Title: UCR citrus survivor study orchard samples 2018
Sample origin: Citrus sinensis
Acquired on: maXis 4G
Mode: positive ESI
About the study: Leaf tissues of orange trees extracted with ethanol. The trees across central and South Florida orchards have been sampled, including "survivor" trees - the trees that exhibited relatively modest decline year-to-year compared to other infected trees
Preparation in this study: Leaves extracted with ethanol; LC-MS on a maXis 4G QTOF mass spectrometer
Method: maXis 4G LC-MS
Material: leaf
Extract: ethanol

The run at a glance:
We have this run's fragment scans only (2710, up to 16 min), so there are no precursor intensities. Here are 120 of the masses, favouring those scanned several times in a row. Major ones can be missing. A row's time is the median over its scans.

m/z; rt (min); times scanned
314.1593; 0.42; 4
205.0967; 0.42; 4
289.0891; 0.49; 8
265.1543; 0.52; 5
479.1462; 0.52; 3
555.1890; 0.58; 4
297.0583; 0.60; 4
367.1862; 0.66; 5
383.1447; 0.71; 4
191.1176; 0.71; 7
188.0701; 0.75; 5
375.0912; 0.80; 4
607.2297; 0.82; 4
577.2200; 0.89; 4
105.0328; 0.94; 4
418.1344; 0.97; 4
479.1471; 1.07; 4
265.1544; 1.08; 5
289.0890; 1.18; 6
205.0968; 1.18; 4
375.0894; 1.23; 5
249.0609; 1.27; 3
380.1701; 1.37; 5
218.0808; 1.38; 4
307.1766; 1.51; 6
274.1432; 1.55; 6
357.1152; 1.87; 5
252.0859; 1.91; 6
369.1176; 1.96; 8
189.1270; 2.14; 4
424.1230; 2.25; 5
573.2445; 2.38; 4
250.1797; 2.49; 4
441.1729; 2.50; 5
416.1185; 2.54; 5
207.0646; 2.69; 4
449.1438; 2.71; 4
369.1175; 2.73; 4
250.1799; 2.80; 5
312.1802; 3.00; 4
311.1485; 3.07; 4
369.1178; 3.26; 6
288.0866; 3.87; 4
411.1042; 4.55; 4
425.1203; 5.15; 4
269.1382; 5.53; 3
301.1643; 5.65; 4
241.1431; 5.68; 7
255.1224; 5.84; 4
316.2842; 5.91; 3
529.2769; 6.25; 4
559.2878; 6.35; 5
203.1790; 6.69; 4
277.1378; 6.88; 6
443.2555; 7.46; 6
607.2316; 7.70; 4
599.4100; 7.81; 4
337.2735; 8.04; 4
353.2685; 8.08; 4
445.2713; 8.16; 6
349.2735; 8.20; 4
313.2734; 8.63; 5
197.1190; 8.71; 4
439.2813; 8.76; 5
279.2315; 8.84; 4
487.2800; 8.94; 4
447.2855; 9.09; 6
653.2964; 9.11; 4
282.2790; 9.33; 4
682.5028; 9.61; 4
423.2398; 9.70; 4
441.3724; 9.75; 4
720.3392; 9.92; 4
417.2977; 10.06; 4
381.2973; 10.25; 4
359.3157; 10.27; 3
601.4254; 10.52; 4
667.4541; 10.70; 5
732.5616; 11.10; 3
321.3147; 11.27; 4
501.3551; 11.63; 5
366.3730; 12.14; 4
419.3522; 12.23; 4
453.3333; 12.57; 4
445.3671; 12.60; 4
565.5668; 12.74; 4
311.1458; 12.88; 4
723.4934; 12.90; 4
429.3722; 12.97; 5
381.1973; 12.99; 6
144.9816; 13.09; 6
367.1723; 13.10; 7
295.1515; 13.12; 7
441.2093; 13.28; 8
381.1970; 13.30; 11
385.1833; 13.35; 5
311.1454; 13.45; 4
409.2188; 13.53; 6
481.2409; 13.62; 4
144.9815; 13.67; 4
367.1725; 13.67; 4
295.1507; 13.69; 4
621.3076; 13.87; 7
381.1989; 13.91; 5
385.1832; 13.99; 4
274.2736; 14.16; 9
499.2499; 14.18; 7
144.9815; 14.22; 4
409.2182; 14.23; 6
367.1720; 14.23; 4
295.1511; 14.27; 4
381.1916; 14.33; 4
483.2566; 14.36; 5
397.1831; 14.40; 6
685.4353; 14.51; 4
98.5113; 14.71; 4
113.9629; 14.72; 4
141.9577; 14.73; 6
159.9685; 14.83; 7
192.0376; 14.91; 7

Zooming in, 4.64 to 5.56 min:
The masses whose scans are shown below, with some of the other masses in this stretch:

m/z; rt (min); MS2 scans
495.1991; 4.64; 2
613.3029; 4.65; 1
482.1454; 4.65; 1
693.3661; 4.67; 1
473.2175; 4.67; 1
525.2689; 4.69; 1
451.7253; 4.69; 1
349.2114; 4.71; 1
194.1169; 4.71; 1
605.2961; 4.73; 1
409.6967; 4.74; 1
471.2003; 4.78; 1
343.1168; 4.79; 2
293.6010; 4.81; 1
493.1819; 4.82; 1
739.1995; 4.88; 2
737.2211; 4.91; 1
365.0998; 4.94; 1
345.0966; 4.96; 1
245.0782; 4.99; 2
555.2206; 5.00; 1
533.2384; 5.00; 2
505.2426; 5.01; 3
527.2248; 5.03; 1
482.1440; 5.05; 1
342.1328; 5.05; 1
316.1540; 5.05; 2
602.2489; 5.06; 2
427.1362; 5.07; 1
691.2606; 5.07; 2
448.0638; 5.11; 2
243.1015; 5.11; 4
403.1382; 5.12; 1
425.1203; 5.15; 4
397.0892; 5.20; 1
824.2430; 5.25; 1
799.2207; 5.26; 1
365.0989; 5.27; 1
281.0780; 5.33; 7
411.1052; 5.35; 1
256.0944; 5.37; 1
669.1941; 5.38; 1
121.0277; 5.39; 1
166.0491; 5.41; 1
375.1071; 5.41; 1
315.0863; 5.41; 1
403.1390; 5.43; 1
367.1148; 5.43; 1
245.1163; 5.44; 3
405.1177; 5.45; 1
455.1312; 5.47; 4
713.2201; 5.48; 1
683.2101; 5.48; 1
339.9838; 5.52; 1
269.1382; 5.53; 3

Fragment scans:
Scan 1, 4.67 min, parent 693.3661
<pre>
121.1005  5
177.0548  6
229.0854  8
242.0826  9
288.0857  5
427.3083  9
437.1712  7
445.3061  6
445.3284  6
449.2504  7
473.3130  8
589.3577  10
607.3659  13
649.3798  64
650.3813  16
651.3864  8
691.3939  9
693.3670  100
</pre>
Neutral losses: C3H2O3 to 607.3659. Fragments with one fitting formula: 121.1005 C9H13+. No confident formula. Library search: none.

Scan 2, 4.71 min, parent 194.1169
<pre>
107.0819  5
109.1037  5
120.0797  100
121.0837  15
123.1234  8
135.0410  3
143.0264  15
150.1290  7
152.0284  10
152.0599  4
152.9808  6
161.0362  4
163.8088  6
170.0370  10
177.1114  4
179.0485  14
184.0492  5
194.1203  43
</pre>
Likely formula C11H15NO2 ([M+H]+, ion C11H16NO2+).
Ranked candidates for C11H15NO2 [M+H]+:
- 0.11 Ethyl L-phenylalanate, CCOC(=O)C(N)Cc1ccccc1
- 0.89 not listed
Fragment ions:
- 120.0797 = C8H10N+

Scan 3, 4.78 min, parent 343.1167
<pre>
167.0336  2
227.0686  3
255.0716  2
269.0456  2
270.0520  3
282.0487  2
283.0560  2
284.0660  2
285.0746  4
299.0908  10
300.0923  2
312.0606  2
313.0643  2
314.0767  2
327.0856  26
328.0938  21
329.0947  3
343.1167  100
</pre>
[M+H]+ of C19H18O6. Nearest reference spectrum 5,7,3',4'-Tetramethoxyflavone, COc1cc(OC)c2c(=O)cc(-c3ccc(OC)c(OC)c3)oc2c1; the fit is partial, so an isomer is as likely. (Phenylpropanoids and polyketides > Flavonoids).
Fragment ions:
- 167.0336 = C8H7O4+
- 227.0686 = C14H11O3+
- 270.0520 = C15H10O5+•
- 285.0746 = C16H13O5+
- 299.0908 = C17H15O5+
- 327.0856 = C18H15O6+
- 328.0938 = C18H16O6+•
- 343.1167 = precursor

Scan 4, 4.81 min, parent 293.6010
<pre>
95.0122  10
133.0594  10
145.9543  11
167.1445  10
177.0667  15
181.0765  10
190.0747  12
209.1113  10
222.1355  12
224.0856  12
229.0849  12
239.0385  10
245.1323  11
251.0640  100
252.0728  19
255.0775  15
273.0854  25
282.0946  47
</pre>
No confident formula. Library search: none.

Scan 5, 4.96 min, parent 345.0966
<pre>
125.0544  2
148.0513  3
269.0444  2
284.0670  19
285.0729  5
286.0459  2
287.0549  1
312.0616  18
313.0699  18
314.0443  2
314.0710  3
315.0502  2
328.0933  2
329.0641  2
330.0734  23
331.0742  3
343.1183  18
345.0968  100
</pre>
Level 3: C18H16O7 | [M+H]+ | Eupatorin or isomer | COc1ccc(-c2cc(=O)c3c(O)c(OC)c(OC)cc3o2)cc1O. (Phenylpropanoids and polyketides > Flavonoids).
Fragment ions:
- 148.0513 = C9H8O2+•
- 284.0670 = C16H12O5+•
- 312.0616 = C17H12O6+•
- 313.0699 = C17H13O6+
- 315.0502 = C16H11O7+
- 329.0641 = C17H13O7+
- 330.0734 = C17H14O7+•
- 345.0968 = precursor

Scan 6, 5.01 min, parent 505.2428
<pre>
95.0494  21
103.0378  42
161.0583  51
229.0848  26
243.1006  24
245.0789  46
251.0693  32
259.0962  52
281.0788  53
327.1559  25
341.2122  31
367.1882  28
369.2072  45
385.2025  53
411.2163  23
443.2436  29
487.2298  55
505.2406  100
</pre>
Composition C27H37O9+; not identified further. A better scan would help confirm this.
Fragment ions:
- 95.0494 = C6H7O+
- 103.0378 = C4H7O3+
- 161.0583 = C10H9O2+
- 229.0848 = C14H13O3+
- 243.1006 = C15H15O3+
- 245.0789 = C14H13O4+
- 251.0693 = C16H11O3+
- 259.0962 = C15H15O4+
- 327.1559 = C20H23O4+
- 367.1882 = C23H27O4+
- 411.2163 = C25H31O5+
- 443.2436 = C26H35O6+
- 487.2298 = C27H35O8+
- 505.2406 = precursor

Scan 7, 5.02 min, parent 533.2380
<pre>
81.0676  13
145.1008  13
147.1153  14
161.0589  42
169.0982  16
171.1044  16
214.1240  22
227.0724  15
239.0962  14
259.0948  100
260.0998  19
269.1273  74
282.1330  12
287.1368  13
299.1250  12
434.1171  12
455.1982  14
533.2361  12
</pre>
Ion formula probably C28H37O10+. A better scan would help confirm this.

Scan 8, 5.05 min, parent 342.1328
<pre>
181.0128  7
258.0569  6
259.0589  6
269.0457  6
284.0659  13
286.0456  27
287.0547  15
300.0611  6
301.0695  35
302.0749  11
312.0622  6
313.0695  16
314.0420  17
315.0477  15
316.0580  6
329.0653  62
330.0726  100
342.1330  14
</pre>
Composition C19H20NO5+; not identified further. A better scan would help confirm this. Some main peaks are unassigned, so the spectrum may be mixed.

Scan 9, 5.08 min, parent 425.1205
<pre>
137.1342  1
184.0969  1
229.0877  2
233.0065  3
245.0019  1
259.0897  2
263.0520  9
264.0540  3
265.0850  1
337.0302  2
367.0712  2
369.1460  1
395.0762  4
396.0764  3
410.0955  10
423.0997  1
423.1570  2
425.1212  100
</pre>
Likely formula C21H22O8 ([M+Na]+, ion C21H22NaO8+).

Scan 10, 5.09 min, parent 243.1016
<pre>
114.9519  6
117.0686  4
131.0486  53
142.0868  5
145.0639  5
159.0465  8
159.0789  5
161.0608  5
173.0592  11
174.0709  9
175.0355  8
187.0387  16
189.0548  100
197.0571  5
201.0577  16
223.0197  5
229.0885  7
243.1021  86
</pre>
Likely formula C15H14O3 ([M+H]+, ion C15H15O3+). A better scan would help confirm this.
Ranked candidates:
- 0.12 Auraptenol, C=C(C)C(O)Cc1c(OC)ccc2ccc(=O)oc12 as [M+H-H2O]+
- 0.04 Meranzin, COc1ccc2ccc(=O)oc2c1CC(O)C(C)(C)O as [M+H-2H2O]+
- 0.84 not listed
Fragment ions:
- 117.0686 = C9H9+
- 131.0486 = C9H7O+
- 145.0639 = C10H9O+
- 159.0789 = C11H11O+
- 173.0592 = C11H9O2+
- 187.0387 = C11H7O3+
- 189.0548 = C11H9O3+
- 243.1021 = precursor

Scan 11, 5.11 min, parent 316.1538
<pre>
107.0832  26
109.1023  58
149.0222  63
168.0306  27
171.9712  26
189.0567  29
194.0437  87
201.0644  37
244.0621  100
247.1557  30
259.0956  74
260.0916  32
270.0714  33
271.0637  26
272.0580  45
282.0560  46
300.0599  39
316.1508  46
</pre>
Ion formula probably C18H22NO4+.

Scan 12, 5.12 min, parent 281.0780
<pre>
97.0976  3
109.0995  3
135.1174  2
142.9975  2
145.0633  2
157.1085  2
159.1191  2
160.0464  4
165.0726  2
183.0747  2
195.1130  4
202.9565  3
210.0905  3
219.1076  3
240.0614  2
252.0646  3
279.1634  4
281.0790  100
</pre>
Ion formula probably C15H14NaO4+. A better scan would help confirm this.

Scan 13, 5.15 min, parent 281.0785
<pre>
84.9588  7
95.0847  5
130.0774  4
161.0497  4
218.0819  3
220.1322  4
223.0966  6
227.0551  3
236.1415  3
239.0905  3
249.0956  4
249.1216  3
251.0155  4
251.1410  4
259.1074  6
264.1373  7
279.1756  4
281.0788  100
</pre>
Ion formula probably C15H14NaO4+. A better scan would help confirm this.

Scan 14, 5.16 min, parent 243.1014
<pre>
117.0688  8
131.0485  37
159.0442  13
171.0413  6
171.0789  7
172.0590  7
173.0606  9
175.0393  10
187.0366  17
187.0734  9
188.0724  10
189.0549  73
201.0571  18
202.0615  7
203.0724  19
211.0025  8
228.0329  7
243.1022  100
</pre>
Likely formula C15H14O3 ([M+H]+, ion C15H15O3+). Class: Coumarins and derivatives.
Ranked candidates:
- 0.09 Meranzin, COc1ccc2ccc(=O)oc2c1CC(O)C(C)(C)O as [M+H-2H2O]+
- 0.06 Auraptenol, C=C(C)C(O)Cc1c(OC)ccc2ccc(=O)oc12 as [M+H-H2O]+
- 0.04 8-(2,3-dihydroxypentyl)-7-methoxychromen-2-one, CCC(O)C(O)Cc1c(OC)ccc2ccc(=O)oc12 as [M+H-2H2O]+
- 0.04 Micromarin F, COc1ccc2ccc(=O)oc2c1CC=C(C)CO as [M+H-H2O]+
- 0.77 not listed
Fragment ions:
- 117.0688 = C9H9+
- 131.0485 = C9H7O+
- 159.0442 = C10H7O2+
- 171.0789 = C12H11O+
- 187.0734 = C12H11O2+
- 189.0549 = C11H9O3+
- 243.1022 = precursor

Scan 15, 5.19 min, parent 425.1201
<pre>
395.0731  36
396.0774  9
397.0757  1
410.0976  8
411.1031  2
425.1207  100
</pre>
[M+Na]+ of C21H22O8, probably Nobiletin, COc1ccc(-c2cc(=O)c3c(OC)c(OC)c(OC)c(OC)c3o2)cc1OC. Class: Flavonoids.
Ranked candidates for C21H22O8 [M+Na]+:
- 0.72 Nobiletin, COc1ccc(-c2cc(=O)c3c(OC)c(OC)c(OC)c(OC)c3o2)cc1OC
- 0.28 not listed
Fragment ions:
- 395.0731 = C19H16NaO8+
- 410.0976 = C20H19NaO8+•
- 425.1207 = precursor

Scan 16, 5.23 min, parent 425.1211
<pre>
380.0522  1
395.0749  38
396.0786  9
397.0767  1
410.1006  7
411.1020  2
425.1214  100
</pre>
Composition C21H22NaO8+; not identified further. A better scan would help confirm this.

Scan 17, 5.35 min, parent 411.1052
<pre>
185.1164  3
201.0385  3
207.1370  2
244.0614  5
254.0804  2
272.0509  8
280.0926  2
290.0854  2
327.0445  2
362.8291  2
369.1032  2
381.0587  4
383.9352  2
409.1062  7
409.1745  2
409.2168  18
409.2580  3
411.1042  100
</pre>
Ion formula probably C20H20NaO8+.

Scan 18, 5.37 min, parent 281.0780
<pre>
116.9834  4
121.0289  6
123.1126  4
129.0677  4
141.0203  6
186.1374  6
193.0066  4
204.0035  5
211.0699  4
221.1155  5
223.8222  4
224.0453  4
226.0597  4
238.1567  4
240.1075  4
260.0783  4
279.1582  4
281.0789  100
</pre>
Composition C15H14NaO4+; not identified further. Another ion of the same compound would help confirm this.

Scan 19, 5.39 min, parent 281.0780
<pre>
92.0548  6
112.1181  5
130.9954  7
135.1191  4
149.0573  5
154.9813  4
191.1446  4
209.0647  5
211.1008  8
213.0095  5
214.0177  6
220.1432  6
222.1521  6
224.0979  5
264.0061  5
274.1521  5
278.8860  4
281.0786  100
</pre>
Composition C15H14NaO4+; not identified further. Another ion of the same compound would help confirm this.

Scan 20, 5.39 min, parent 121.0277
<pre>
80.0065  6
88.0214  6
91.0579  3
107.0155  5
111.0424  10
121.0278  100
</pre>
Ion formula probably C7H5O2+. Possibly formed in the source.

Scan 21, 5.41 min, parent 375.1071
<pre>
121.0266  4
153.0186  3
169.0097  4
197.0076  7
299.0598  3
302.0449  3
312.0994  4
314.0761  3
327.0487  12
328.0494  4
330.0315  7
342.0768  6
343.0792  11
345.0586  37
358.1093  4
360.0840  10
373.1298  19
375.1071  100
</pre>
Likely formula C19H18O8 ([M+H]+, ion C19H19O8+).
Fragment ions:
- 153.0186 = C7H5O4+
- 197.0076 = C8H5O6+
- 312.0994 = C18H16O5+•
- 327.0487 = C17H11O7+
- 343.0792 = C18H15O7+
- 345.0586 = C17H13O8+
- 360.0840 = C18H16O8+•
- 375.1071 = precursor

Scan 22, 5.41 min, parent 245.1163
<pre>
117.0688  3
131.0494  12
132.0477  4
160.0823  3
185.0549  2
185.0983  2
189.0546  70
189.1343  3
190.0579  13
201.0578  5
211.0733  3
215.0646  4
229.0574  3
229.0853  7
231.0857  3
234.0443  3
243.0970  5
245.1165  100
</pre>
Tentatively Osthole, COc1ccc2ccc(=O)oc2c1CC=C(C)C (C15H16O3, [M+H]+).
Ranked candidates for C15H16O3 [M+H]+:
- 0.58 Osthole, COc1ccc2ccc(=O)oc2c1CC=C(C)C
- 0.04 7-methoxy-8-(3-methylbut-3-enyl)chromen-2-one, C=C(C)CCc1c(OC)ccc2ccc(=O)oc12
- 0.04 7-methoxy-8-pent-2-enylchromen-2-one, CCC=CCc1c(OC)ccc2ccc(=O)oc12
- 0.34 not listed
Fragment ions:
- 131.0494 = C9H7O+
- 189.0546 = C11H9O3+
- 229.0853 = C14H13O3+
- 245.1165 = precursor

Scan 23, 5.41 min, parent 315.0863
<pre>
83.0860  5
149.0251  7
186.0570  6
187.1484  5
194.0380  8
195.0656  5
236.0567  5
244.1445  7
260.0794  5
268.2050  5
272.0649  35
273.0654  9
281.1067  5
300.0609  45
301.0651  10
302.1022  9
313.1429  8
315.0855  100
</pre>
Composition C17H15O6+; not identified further.

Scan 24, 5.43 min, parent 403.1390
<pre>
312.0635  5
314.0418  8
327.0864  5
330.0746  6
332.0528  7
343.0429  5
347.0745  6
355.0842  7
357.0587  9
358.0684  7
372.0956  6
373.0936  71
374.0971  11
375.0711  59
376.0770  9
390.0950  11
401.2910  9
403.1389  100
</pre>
Composition C21H23O8+; not identified further.

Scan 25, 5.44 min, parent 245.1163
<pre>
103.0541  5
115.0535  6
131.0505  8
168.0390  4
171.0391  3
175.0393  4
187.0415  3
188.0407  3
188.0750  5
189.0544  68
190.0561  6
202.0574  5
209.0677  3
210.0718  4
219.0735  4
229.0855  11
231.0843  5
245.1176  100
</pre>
Likely formula C15H16O3 ([M+H]+, ion C15H17O3+). Class: Coumarins and derivatives.
Ranked candidates for C15H16O3 [M+H]+:
- 0.12 Osthole, COc1ccc2ccc(=O)oc2c1CC=C(C)C
- 0.04 7-methoxy-8-pent-2-enylchromen-2-one, CCC=CCc1c(OC)ccc2ccc(=O)oc12
- 0.84 not listed
Fragment ions:
- 103.0541 = C8H7+
- 115.0535 = C9H7+
- 175.0393 = C10H7O3+
- 189.0544 = C11H9O3+
- 229.0855 = C14H13O3+
- 245.1176 = precursor

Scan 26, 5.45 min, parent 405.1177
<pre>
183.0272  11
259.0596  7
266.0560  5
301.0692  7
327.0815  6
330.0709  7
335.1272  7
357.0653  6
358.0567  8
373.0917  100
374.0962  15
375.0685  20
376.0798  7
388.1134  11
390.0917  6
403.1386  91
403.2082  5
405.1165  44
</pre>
Likely formula C20H20O9 ([M+H]+, ion C20H21O9+). Class: Flavonoids.
Fragment ions:
- 183.0272 = C8H7O5+
- 259.0596 = C14H11O5+
- 301.0692 = C16H13O6+
- 373.0917 = C19H17O8+
- 375.0685 = C18H15O9+
- 388.1134 = C20H20O8+•
- 405.1165 = precursor

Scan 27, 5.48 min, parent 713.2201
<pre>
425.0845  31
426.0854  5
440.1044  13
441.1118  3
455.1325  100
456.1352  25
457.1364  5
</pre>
Best formula C26H40N4O17S as [M+H]+; not identified further.
Fragment ions:
- 440.1044 = C12H26NO14S+

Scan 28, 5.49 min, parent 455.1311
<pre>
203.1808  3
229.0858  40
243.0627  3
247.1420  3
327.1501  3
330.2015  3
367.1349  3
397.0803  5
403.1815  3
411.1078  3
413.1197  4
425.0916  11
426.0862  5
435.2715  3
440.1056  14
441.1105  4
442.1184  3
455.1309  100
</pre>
Ion formula probably C22H24NaO9+.
Fragment ions:
- 229.0858 = C14H13O3+
- 413.1197 = C20H22NaO8+
- 440.1056 = C21H21NaO9+•
- 455.1309 = precursor

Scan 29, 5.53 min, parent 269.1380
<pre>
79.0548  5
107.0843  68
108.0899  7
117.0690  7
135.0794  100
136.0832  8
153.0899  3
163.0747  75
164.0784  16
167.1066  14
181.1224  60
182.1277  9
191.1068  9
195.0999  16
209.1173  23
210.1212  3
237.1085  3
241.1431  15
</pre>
Composition C14H21O5+; not identified further.
Fragment ions:
- 79.0548 = C6H7+
- 107.0843 = C8H11+
- 117.0690 = C9H9+
- 135.0794 = C9H11O+
- 163.0747 = C10H11O2+
- 167.1066 = C10H15O2+
- 181.1224 = C11H17O2+
- 191.1068 = C12H15O2+
- 195.0999 = C11H15O3+
- 209.1173 = C12H17O3+
- 241.1431 = C13H21O4+

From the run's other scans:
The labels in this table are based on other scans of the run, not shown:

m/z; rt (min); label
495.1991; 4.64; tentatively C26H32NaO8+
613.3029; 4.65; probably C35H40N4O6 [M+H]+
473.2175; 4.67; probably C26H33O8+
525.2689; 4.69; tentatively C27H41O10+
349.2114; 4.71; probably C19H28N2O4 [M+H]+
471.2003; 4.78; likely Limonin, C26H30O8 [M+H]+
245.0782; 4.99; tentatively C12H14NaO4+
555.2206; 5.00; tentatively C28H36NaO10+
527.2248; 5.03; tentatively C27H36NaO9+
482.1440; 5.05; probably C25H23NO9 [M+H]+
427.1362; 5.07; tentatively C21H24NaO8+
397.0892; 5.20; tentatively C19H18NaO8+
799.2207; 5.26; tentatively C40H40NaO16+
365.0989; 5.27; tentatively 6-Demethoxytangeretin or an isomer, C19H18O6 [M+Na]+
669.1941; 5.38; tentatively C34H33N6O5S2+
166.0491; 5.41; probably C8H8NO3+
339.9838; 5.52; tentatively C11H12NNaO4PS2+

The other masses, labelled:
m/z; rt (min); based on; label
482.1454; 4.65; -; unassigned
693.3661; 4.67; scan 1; unassigned
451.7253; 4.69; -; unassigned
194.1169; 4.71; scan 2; probably C11H15NO2 [M+H]+
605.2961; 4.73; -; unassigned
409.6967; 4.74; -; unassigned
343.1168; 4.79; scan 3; tentatively 5,7,3',4'-Tetramethoxyflavone or an isomer, C19H18O6 [M+H]+
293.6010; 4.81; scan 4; unassigned
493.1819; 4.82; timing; probably [M+Na]+ of the molecule that gives 471.2003 (likely Limonin)
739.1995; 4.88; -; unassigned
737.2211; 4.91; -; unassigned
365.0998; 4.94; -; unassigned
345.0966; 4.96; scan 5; tentatively Eupatorin or an isomer, C18H16O7 [M+H]+
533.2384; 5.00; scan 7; tentatively C28H37O10+
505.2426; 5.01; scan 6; probably C27H37O9+
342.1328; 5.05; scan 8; probably C19H20NO5+ (the spectrum may be mixed)
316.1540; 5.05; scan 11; tentatively C18H22NO4+
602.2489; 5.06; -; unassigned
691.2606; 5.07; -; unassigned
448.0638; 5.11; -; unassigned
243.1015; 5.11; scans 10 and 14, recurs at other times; probably C15H14O3 [M+H]+ (perhaps background, or a peak's tail)
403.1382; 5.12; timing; probably [M+H]+ of the molecule that gives 425.1203 (likely Nobiletin)
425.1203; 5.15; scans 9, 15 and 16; likely Nobiletin, C21H22O8 [M+Na]+
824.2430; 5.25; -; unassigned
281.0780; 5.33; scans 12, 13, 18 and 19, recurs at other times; tentatively C15H14NaO4+ (perhaps background, or a peak's tail)
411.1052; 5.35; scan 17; tentatively C20H20NaO8+
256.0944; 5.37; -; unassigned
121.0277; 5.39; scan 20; tentatively C7H5O2+
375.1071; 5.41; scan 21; probably C19H18O8 [M+H]+
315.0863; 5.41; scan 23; probably C17H15O6+
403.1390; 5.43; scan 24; probably C21H23O8+
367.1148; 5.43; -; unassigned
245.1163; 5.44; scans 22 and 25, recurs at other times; tentatively Osthole, C15H16O3 [M+H]+ (perhaps background, or a peak's tail)
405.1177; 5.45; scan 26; probably C20H20O9 [M+H]+
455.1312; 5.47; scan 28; tentatively C22H24NaO9+
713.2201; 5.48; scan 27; probably C26H40N4O17S [M+H]+
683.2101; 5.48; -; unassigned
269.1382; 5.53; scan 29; C14H21O5+

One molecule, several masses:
- At 4.78 min, 2 masses probably come from one molecule, likely Limonin (C26H30O8): 471.2003 [M+H]+ and 493.1819 [M+Na]+.
- At 5.15 min, 2 masses probably come from one molecule, likely Nobiletin (C21H22O8): 425.1203 [M+Na]+ and 403.1382 [M+H]+.